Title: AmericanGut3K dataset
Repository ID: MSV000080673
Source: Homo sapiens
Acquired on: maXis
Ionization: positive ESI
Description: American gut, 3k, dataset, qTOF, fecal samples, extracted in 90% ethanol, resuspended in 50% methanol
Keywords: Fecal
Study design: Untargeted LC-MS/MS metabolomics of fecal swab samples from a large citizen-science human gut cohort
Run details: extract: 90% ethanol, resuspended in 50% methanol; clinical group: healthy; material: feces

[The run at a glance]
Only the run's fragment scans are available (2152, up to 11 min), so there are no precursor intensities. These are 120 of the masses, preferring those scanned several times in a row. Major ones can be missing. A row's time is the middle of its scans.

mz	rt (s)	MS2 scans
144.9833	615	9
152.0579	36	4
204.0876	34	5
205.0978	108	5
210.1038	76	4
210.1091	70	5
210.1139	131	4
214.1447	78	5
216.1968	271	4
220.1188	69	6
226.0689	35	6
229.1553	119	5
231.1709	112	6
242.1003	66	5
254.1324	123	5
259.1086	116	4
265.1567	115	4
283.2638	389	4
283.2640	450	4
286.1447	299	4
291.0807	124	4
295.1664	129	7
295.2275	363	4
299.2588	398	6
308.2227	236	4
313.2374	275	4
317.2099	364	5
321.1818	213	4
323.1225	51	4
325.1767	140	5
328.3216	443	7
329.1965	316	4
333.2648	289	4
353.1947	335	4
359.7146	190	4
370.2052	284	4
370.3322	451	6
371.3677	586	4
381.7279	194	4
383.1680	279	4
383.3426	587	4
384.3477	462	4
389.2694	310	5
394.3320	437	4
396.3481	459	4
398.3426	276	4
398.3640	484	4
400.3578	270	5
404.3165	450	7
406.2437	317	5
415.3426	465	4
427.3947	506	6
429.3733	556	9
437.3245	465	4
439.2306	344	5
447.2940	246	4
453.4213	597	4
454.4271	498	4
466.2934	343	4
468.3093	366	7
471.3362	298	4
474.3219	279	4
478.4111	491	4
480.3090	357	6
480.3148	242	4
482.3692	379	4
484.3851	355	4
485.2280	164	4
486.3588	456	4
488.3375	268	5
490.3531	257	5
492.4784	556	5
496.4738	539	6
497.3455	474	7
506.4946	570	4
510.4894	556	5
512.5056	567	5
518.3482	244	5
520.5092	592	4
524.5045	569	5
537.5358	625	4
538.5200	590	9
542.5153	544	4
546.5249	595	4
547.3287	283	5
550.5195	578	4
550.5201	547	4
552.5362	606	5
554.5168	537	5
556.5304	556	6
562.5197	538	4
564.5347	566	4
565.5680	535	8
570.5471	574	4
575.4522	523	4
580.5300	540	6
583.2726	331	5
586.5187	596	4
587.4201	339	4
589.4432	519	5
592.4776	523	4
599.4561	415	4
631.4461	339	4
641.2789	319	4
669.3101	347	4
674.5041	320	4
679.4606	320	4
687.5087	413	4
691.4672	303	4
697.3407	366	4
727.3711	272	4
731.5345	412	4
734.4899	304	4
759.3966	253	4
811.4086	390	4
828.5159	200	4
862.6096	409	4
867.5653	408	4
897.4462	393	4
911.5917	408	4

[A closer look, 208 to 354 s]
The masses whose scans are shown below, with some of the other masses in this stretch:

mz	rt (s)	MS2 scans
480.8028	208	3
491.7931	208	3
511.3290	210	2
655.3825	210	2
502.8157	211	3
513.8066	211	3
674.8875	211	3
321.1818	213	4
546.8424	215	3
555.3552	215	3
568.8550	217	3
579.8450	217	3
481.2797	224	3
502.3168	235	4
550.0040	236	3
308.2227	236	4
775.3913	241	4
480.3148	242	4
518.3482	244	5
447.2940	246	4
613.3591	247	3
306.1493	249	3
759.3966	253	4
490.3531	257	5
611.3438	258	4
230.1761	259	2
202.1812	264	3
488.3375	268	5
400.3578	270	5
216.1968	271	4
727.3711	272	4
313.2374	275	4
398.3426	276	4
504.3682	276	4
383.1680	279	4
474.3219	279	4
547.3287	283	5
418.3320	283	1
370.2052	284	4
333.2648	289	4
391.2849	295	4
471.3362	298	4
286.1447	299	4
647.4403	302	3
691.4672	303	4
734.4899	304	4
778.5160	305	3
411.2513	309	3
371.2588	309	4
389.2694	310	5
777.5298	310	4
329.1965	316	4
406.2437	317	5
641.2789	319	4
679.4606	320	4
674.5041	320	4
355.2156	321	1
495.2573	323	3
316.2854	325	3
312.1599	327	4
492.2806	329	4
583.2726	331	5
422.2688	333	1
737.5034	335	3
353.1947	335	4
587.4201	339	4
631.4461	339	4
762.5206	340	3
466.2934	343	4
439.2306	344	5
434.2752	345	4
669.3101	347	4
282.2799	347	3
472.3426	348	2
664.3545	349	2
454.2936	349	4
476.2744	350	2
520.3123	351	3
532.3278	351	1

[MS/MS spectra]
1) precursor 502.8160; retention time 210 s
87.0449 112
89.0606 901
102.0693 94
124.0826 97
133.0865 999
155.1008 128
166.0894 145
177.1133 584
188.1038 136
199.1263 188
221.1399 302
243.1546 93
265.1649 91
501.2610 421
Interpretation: Fragments with one fitting formula: 133.0865 C6H13O3+, 89.0606 C4H9O2+, 87.0449 C4H7O2+. Often a marker: 133.0865 (polyethylene glycol unit), 89.0606 (polyethylene glycol unit); isomers are possible.

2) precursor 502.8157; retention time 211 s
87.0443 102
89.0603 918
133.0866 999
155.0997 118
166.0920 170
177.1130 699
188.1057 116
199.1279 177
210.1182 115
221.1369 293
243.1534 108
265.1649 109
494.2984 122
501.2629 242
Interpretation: Fragments with one fitting formula: 133.0866 C6H13O3+, 89.0603 C4H9O2+, 87.0443 C4H7O2+. Often a marker: 133.0866 (polyethylene glycol unit), 89.0603 (polyethylene glycol unit); isomers are possible.

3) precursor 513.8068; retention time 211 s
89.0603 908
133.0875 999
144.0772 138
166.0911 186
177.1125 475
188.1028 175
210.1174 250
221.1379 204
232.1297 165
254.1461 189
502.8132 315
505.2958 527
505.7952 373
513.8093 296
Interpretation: Fragments with one fitting formula: 144.0772 C5H10N3O2+, 89.0603 C4H9O2+. Often a marker: 89.0603 (polyethylene glycol unit); isomers are possible.

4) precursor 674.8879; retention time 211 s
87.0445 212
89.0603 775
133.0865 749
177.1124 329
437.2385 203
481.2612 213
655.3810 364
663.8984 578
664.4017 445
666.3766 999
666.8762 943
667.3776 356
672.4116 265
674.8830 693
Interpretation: Fragments with one fitting formula: 133.0865 C6H13O3+, 89.0603 C4H9O2+, 87.0445 C4H7O2+. Often a marker: 133.0865 (polyethylene glycol unit), 89.0603 (polyethylene glycol unit); isomers are possible.

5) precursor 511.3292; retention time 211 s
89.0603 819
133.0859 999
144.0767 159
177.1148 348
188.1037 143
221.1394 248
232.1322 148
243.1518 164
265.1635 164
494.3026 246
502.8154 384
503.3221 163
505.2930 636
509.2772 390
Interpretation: Ion formula probably C28H47O8+. A better scan would help confirm this.

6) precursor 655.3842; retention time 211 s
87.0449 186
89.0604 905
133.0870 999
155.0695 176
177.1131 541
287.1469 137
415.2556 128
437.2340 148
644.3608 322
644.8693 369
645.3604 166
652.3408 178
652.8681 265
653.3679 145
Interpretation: Fragments with one fitting formula: 133.0870 C6H13O3+, 89.0604 C4H9O2+, 87.0449 C4H7O2+. Often a marker: 133.0870 (polyethylene glycol unit), 89.0604 (polyethylene glycol unit); isomers are possible.

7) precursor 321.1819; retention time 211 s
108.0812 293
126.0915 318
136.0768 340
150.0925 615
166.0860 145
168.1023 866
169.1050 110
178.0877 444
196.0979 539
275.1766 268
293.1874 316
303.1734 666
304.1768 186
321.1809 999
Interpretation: C17H25N2O4+; most likely C17H24N2O4 as [M+H]+. No structure assigned. Estimated probability 0.90.
Peak assignments: 293.1874 = C16H25N2O3+; 275.1766 = C16H23N2O2+; 196.0979 = C10H14NO3+; 178.0877 = C10H12NO2+; 168.1023 = C9H14NO2+; 166.0860 = C9H12NO2+; 150.0925 = C9H12NO+; 136.0768 = C8H10NO+; 126.0915 = C7H12NO+; 108.0812 = C7H10N+

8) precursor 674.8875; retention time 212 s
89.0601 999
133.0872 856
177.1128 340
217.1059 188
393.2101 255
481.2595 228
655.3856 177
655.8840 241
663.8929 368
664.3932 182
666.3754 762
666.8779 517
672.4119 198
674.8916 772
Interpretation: Fragments with one fitting formula: 133.0872 C6H13O3+, 89.0601 C4H9O2+. Often a marker: 133.0872 (polyethylene glycol unit), 89.0601 (polyethylene glycol unit); isomers are possible.

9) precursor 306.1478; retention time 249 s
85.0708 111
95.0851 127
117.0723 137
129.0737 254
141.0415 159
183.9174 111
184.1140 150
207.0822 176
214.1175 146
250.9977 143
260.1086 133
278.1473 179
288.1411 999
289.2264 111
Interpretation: Unassigned.

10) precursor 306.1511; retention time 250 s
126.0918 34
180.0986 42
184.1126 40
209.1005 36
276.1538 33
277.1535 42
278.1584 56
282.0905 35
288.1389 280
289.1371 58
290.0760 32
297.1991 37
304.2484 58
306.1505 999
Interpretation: Fragments with one fitting formula: 126.0918 C7H12NO+.

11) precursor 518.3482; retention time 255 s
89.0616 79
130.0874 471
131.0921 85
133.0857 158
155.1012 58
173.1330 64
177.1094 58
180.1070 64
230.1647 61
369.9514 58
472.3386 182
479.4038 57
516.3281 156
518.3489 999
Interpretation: Ion formula probably C30H48NO6+.

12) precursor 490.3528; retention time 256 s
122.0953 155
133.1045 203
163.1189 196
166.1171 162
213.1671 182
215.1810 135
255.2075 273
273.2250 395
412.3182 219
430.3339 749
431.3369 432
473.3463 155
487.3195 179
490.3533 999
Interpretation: Ion formula probably C29H48NO5+.

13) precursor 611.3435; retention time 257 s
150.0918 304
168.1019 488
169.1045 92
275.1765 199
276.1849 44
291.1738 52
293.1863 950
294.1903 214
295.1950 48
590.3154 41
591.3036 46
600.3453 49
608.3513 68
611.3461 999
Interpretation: Ion formula probably C33H47N4O7+. A better scan would help confirm this. Estimated probability 0.73.
Peak assignments: 611.3461 = C33H47N4O7+ (precursor); 293.1863 = C16H25N2O3+; 275.1765 = C16H23N2O2+; 168.1019 = C9H14NO2+; 150.0918 = C9H12NO+

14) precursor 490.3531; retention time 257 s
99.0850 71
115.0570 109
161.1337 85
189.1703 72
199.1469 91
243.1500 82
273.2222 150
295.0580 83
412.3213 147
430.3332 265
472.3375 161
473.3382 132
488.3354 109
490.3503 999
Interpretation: Mass differences fit C2H4O2 to 430.3332. Fragments with one fitting formula: 161.1337 C12H17+.

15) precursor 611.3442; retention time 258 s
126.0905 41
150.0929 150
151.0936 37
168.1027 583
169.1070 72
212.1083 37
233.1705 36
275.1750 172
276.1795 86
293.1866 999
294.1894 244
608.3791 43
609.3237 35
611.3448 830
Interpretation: C33H47N4O7+; most likely C33H46N4O7 as [M+H]+. No structure assigned. A better scan would help confirm this. Estimated probability 0.78.
Peak assignments: 611.3448 = C33H47N4O7+ (precursor); 293.1866 = C16H25N2O3+; 168.1027 = C9H14NO2+; 150.0929 = C9H12NO+

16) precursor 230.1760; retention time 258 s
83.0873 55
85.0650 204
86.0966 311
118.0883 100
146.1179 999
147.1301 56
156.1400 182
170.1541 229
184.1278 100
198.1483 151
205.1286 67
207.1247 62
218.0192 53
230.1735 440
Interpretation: Ion formula probably C12H24NO3+. A better scan would help confirm this. Estimated probability 0.80.
Peak assignments: 230.1735 = C12H24NO3+ (precursor); 170.1541 = C10H20NO+; 146.1179 = C7H16NO2+; 86.0966 = C5H12N+; 85.0650 = C5H9O+

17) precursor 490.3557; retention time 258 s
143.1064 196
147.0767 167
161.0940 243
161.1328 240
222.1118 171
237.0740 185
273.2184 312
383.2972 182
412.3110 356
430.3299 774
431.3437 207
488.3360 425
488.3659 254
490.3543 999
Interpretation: Ion formula probably C29H48NO5+. A better scan would help confirm this.

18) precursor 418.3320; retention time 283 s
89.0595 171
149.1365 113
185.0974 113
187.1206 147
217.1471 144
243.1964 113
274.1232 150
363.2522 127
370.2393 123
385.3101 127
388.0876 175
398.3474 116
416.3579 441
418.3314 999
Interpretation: Ion formula probably C26H44NO3+.

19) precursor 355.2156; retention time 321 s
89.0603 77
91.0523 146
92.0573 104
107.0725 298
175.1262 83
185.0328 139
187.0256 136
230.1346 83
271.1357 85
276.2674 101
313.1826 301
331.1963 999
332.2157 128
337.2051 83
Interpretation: Fragments with one fitting formula: 89.0603 C4H9O2+.

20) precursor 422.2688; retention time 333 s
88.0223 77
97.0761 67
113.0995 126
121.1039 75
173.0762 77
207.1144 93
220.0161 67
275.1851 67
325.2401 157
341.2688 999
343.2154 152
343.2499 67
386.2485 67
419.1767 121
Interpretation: Candidate ion formulas, none certain: C19H40N3O5S+, score 0.12. Fragments with one fitting formula: 97.0761 C5H9N2+.

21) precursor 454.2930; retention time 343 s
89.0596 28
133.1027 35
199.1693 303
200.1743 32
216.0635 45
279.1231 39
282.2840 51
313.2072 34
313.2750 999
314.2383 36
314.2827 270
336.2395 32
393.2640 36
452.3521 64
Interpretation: lysophosphatidylethanolamine; LPE 16:0; C21H44NO7P; [M+H]+. The spectrum gives chain length, not branching or attachment site.
Peak assignments: 313.2750 = C19H37O3+; 216.0635 = C5H15NO6P+; 199.1693 = C12H23O2+

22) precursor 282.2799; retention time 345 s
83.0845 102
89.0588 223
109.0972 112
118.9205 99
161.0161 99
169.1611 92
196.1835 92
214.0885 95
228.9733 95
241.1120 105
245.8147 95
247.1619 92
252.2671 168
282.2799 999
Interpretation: Ion formula probably C18H36NO+. Possibly formed in the source.

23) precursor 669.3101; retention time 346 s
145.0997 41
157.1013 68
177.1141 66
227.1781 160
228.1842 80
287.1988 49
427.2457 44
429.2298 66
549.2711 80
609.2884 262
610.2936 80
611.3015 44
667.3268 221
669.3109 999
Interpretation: Ion formula probably C31H50NaO14+. Estimated probability 0.71.
Peak assignments: 669.3109 = C31H50NaO14+ (precursor); 609.2884 = C29H46NaO12+; 427.2457 = C24H36NaO5+; 287.1988 = C17H28NaO2+; 157.1013 = C12H13+

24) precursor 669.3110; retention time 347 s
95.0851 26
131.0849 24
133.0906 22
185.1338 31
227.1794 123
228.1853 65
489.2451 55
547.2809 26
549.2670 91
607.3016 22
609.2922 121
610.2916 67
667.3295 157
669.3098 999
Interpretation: Ion formula probably C31H50NaO14+. A better scan would help confirm this.

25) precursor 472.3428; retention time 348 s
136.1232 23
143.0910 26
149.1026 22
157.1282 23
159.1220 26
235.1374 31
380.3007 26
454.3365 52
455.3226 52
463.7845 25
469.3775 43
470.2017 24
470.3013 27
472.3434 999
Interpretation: Ion formula probably C29H46NO4+.

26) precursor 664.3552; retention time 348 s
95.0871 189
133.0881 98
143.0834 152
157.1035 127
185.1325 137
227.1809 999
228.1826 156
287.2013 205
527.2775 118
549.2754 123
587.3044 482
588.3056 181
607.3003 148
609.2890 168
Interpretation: Ion formula probably C31H54NO14+. This ion alone may not settle the call. Estimated probability 0.79.
Peak assignments: 607.3003 = C28H47O14+; 287.2013 = C19H27O2+; 227.1809 = C17H23+; 185.1325 = C14H17+

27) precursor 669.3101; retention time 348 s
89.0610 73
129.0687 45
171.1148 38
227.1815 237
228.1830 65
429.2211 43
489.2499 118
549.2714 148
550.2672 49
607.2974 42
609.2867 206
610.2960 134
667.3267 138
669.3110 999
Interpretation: Ion formula probably C31H50NaO14+. A better scan would help confirm this.

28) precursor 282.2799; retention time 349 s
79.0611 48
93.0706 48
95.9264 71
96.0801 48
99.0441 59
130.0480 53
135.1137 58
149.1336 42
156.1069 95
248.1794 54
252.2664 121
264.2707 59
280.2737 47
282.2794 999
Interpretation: The ion is C18H36NO+. Possibly formed in the source.

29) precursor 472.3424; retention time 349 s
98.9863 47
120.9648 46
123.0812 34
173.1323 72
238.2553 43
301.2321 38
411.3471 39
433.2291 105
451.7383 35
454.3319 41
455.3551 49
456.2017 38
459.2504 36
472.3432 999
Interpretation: Mass differences fit H2O to 454.3319. Fragments with one fitting formula: 123.0812 C8H11O+.

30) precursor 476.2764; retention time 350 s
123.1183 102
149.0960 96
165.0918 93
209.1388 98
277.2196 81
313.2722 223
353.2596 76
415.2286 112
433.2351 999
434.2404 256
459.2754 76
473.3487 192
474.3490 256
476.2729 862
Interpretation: Appears at about the same time as scan 21, and the two masses fit one molecule, C21H44NO7P, as [M+H]+ there and [M+Na]+ here. From this scan alone: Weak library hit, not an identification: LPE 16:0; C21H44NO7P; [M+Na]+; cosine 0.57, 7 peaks.

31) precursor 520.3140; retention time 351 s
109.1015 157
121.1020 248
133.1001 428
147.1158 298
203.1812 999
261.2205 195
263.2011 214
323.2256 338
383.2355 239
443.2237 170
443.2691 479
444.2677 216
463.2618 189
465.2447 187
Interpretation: The ion is C25H46NO10+. A better scan would help confirm this.

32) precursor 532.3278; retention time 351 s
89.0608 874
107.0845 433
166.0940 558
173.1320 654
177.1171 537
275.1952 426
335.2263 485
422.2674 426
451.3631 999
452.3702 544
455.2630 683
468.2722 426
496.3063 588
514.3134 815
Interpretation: Ion formula probably C30H46NO7+.

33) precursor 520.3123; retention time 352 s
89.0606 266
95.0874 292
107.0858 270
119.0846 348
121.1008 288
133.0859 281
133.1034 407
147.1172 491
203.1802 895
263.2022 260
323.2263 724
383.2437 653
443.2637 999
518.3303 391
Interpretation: Ion formula probably C25H46NO10+. A better scan would help confirm this. Estimated probability 0.81.
Peak assignments: 443.2637 = C23H39O8+; 383.2437 = C21H35O6+; 323.2263 = C22H29NO+•; 263.2022 = C17H27O2+; 203.1802 = C15H23+; 147.1172 = C11H15+; 133.0859 = C6H13O3+; 121.1008 = C9H13+; 107.0858 = C8H11+; 89.0606 = C4H9O2+

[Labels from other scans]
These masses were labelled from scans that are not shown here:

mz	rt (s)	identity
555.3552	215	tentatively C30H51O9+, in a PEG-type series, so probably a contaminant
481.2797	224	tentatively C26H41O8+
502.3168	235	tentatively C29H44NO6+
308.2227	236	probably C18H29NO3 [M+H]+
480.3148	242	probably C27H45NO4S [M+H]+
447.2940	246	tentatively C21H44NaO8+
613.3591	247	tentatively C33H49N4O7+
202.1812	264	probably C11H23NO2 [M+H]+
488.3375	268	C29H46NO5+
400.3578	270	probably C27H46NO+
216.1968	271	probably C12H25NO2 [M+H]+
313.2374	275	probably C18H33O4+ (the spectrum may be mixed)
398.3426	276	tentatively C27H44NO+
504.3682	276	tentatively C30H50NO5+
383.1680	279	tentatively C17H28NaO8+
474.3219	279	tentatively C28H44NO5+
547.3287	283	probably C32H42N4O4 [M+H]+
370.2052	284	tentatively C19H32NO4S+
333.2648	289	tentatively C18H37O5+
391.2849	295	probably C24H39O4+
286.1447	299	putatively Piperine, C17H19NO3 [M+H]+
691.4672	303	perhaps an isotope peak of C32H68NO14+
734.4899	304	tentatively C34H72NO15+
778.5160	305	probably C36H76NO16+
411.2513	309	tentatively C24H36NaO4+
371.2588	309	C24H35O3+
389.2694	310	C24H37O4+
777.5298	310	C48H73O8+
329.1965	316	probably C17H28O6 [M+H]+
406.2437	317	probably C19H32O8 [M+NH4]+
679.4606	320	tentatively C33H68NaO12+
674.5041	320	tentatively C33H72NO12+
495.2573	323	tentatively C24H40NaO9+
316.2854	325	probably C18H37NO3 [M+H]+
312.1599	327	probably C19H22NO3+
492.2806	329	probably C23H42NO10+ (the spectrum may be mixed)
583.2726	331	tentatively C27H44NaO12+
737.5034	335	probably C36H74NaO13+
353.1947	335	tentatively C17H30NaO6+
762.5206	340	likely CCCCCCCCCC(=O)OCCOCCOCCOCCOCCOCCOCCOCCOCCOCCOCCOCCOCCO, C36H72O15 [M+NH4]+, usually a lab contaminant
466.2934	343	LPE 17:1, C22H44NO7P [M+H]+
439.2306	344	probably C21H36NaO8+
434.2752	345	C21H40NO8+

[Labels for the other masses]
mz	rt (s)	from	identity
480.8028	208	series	likely a PEG-type polymer or detergent, one of a series 44.026 Da apart in neutral mass
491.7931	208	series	likely a PEG-type polymer or detergent, one of a series 44.026 Da apart in neutral mass
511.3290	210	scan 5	tentatively C28H47O8+, in a PEG-type series, so probably a contaminant
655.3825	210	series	likely a PEG-type polymer or detergent, one of a series 44.026 Da apart in neutral mass
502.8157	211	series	likely a PEG-type polymer or detergent, one of a series 44.026 Da apart in neutral mass
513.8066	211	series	likely a PEG-type polymer or detergent, one of a series 44.026 Da apart in neutral mass
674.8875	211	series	likely a PEG-type polymer or detergent, one of a series 44.026 Da apart in neutral mass
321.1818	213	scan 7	probably C17H24N2O4 [M+H]+
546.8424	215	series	likely a PEG-type polymer or detergent, one of a series 44.026 Da apart in neutral mass
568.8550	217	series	likely a PEG-type polymer or detergent, one of a series 44.026 Da apart in neutral mass
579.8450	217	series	likely a PEG-type polymer or detergent, one of a series 44.026 Da apart in neutral mass
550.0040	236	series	likely a PEG-type polymer or detergent, one of a series 44.026 Da apart in neutral mass
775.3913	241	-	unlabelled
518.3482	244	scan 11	tentatively C30H48NO6+
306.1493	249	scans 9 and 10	unlabelled
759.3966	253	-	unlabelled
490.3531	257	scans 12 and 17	tentatively C29H48NO5+
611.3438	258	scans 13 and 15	probably C33H46N4O7 [M+H]+
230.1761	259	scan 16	tentatively C12H24NO3+
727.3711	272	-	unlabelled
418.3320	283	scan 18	tentatively C26H44NO3+
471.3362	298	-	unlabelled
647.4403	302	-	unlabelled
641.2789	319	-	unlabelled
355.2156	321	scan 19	unlabelled
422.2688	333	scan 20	unlabelled
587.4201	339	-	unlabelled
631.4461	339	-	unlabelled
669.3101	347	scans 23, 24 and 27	tentatively C31H50NaO14+
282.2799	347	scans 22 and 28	tentatively C18H36NO+
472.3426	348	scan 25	tentatively C29H46NO4+
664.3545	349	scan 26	tentatively C31H54NO14+
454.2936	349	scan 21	LPE 16:0, C21H44NO7P [M+H]+
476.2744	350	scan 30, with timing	probably [M+Na]+ of the molecule that gives 454.2936 (LPE 16:0)
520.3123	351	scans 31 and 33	probably C25H46NO10+
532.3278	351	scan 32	tentatively C30H46NO7+

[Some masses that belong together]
- At 349 s, 2 masses probably come from one molecule, LPE 16:0 (C21H44NO7P): 454.2936 [M+H]+ and 476.2744 [M+Na]+.